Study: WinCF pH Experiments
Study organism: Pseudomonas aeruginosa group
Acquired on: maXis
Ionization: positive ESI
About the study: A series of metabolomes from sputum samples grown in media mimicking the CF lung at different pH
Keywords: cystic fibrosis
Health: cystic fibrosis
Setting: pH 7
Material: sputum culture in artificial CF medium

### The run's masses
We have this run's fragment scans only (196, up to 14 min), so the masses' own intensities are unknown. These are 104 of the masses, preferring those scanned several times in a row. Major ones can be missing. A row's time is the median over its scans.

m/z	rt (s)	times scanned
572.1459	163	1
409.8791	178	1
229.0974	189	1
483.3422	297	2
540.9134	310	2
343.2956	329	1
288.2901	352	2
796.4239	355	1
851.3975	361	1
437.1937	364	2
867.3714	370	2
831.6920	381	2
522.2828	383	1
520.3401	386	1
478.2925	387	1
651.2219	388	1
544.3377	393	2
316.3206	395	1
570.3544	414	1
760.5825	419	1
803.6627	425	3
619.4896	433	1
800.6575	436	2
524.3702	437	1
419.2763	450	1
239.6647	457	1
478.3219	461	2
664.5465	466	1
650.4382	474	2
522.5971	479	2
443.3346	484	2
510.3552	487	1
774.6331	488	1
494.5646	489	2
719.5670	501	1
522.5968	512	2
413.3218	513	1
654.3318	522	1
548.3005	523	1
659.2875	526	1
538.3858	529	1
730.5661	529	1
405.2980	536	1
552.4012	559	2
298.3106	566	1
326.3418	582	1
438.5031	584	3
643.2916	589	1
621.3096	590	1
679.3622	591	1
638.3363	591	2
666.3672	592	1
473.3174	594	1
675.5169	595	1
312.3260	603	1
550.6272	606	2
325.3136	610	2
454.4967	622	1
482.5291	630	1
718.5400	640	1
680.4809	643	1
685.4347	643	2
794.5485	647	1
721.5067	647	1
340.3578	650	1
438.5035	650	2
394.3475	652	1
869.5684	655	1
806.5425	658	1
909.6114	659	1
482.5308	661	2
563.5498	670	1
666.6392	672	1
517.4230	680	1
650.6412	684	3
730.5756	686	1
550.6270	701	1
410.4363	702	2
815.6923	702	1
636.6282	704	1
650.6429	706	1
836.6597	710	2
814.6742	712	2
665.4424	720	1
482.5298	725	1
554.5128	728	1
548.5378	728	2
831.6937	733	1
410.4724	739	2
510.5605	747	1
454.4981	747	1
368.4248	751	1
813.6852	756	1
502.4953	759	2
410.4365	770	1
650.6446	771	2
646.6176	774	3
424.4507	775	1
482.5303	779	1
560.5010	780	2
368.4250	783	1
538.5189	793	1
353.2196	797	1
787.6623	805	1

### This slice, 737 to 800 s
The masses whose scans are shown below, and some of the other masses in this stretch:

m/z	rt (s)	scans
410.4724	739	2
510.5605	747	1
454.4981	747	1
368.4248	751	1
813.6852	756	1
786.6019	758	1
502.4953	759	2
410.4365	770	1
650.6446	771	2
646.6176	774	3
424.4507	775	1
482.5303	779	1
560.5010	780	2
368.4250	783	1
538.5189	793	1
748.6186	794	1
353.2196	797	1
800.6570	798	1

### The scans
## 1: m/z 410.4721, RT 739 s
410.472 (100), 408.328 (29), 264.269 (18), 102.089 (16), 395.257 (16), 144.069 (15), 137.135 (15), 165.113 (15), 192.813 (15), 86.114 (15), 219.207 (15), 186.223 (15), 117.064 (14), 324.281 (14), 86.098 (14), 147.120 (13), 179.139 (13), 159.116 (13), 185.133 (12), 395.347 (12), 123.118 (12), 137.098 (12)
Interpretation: Best ion formula, uncertain: C28H60N+. This scan alone may not settle the call. Some main peaks are unassigned, so the spectrum may be mixed.

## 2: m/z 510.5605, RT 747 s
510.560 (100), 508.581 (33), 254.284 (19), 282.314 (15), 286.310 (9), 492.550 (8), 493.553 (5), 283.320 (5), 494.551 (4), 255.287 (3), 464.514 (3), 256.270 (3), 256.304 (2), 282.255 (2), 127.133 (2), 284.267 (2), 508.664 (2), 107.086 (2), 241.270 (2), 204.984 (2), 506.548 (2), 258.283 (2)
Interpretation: Best ion formula, uncertain: C34H72NO+.
Peak assignments: m/z 254.284 C17H36N+; m/z 282.314 C19H40N+; m/z 286.310 C18H40NO+; m/z 492.550 C34H70N+ (H2O lost); m/z 510.560 C34H72NO+ (precursor)

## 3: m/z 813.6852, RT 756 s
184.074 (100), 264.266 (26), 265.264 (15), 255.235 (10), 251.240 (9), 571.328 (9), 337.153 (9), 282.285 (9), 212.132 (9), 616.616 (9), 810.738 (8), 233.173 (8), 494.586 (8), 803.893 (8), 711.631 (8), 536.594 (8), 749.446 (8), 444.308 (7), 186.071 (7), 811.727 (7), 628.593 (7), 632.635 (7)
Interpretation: Lipid: SM 42:2;O2 (C47H93N2O6P, [M+H]+).
Peak assignments: m/z 184.074 C5H15NO4P+; m/z 265.264 C17H33N2+; m/z 632.635 C42H82NO2+

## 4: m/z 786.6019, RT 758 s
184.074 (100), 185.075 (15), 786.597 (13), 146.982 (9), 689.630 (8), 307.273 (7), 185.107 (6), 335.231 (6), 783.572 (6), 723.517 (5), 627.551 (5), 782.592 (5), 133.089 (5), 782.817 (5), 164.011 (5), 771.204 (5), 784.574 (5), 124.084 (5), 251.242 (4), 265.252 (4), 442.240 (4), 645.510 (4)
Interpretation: The ion is C44H85NO8P+.
Peak assignments: m/z 164.011 C4H7NO4P+; m/z 265.252 C18H33O+; m/z 786.597 C44H85NO8P+ (precursor)

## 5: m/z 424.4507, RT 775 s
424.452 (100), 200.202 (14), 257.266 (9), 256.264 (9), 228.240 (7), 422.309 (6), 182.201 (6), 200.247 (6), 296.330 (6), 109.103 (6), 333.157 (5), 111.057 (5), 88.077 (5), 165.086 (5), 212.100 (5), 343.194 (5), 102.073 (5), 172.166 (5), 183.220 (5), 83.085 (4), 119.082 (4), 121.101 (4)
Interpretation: Best ion formula, uncertain: C28H58NO+.

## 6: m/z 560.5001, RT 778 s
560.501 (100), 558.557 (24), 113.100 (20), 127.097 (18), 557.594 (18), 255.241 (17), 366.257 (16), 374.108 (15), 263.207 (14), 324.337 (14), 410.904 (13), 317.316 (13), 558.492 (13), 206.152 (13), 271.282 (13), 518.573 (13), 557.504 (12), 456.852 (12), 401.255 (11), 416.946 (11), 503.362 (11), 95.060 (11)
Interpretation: The ion is C34H67NNaO3+. Another ion of the same compound would help confirm this. Some main peaks are unassigned, so the spectrum may be mixed.

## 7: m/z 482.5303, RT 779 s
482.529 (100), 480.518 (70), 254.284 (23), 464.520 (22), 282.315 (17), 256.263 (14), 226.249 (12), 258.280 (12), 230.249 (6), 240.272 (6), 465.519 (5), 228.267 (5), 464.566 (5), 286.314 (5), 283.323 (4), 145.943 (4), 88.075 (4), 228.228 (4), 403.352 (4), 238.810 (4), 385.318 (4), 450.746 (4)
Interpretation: Ion C32H68NO+, likely [M+H]+ of C32H67NO; structure open. This scan alone may not settle the call.
Candidates for C32H67NO [M+H]+, with the chance of each: 21% N-hexadecylhexadecan-1-amine oxide, CCCCCCCCCCCCCCCC[NH+]([O-])CCCCCCCCCCCCCCCC; 4% CCCCCCCCCCCCCCCCCC[NH+]([O-])CCCCCCCCCCCCCC (in silico); 75% none of these
Peak assignments: m/z 88.075 C4H10NO+; m/z 230.249 C14H32NO+; m/z 254.284 C17H36N+; m/z 256.263 C16H34NO+; m/z 258.280 C16H36NO+; m/z 282.315 C19H40N+; m/z 464.520 C32H66N+ (H2O lost); m/z 482.529 C32H68NO+ (precursor)

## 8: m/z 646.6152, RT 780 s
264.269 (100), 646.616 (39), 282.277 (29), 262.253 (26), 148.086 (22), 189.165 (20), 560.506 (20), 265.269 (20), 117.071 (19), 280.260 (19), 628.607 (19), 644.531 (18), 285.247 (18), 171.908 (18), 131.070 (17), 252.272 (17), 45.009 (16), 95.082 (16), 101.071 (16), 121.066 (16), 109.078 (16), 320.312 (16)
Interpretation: Lipid: Cer 18:1;O2/24:2 (C42H79NO3, [M+H]+). Double-bond positions are not determined.
Peak assignments: m/z 131.070 C6H11O3+; m/z 262.253 C18H32N+; m/z 264.269 C18H34N+; m/z 282.277 C18H36NO+; m/z 560.506 C36H66NO3+ (C6H14 lost); m/z 646.616 C42H80NO3+ (precursor)

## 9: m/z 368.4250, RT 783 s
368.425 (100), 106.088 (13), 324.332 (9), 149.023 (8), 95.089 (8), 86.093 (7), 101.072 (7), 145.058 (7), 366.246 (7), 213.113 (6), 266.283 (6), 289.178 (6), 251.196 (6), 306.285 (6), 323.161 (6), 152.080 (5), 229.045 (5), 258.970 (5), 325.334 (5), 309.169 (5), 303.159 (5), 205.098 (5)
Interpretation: Best ion formula, uncertain: C25H54N+.

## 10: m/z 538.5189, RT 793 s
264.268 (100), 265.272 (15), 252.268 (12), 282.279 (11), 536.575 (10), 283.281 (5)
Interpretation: [M+H]+ of Cer 18:1;O2/16:0, C34H67NO3 (rule-based lipid annotation). Double-bond positions are not determined.
Peak assignments: m/z 252.268 C17H34N+; m/z 264.268 C18H34N+; m/z 282.279 C18H36NO+

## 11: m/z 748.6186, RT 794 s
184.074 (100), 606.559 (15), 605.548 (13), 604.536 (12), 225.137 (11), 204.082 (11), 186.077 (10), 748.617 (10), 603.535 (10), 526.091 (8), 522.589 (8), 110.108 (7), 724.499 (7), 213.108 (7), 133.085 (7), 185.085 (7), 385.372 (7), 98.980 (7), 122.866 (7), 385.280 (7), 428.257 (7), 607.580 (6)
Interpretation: Lipid: PC O-34:0 (C42H86NO7P, [M+H]+).
Peak assignments: m/z 184.074 C5H15NO4P+; m/z 225.137 C12H19NO3+•; m/z 603.535 C39H71O4+; m/z 605.548 C39H73O4+; m/z 606.559 C35H77NO4P+; m/z 748.617 C42H87NO7P+ (precursor)

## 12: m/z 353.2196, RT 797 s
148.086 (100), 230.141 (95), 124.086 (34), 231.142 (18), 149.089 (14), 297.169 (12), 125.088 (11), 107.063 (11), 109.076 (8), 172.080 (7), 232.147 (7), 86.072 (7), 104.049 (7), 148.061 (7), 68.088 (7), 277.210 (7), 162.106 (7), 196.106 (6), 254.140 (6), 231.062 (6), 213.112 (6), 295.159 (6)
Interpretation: Best ion formula, uncertain: C18H25N8+.
Peak assignments: m/z 86.072 C3H8N3+; m/z 104.049 C7H6N+; m/z 109.076 C6H9N2+; m/z 124.086 C6H10N3+; m/z 148.061 C6H6N5+; m/z 148.086 C8H10N3+; m/z 213.112 C12H13N4+; m/z 230.141 C12H16N5+; m/z 254.140 C14H16N5+ (C4H9N3 lost); m/z 297.169 C15H19N7+•

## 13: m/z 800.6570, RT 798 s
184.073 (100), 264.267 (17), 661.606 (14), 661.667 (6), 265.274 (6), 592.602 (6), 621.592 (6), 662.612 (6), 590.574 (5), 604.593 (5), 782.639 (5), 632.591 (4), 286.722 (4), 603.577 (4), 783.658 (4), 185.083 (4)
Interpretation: Level 3: PC O-38:2 | C46H90NO7P | [M+H]+.
Peak assignments: m/z 184.073 C5H15NO4P+; m/z 264.267 C18H34N+; m/z 592.602 C39H78NO2+; m/z 782.639 C46H89NO6P+ (H2O lost)

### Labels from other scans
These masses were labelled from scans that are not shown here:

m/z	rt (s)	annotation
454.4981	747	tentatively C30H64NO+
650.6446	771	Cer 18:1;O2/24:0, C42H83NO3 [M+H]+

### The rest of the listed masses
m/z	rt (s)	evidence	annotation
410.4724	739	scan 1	tentatively C28H60N+ (the spectrum may be mixed)
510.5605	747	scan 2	tentatively C34H72NO+
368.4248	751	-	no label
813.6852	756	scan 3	SM 42:2;O2, C47H93N2O6P [M+H]+
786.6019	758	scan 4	C44H85NO8P+
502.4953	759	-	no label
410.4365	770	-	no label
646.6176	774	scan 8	Cer 18:1;O2/24:2, C42H79NO3 [M+H]+
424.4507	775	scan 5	tentatively C28H58NO+
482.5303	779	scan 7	probably C32H67NO [M+H]+
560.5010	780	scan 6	probably C34H67NNaO3+ (the spectrum may be mixed)
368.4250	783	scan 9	tentatively C25H54N+
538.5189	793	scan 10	Cer 18:1;O2/16:0, C34H67NO3 [M+H]+
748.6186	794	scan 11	PC O-34:0, C42H86NO7P [M+H]+
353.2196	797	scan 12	tentatively C18H25N8+
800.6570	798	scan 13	PC O-38:2, C46H90NO7P [M+H]+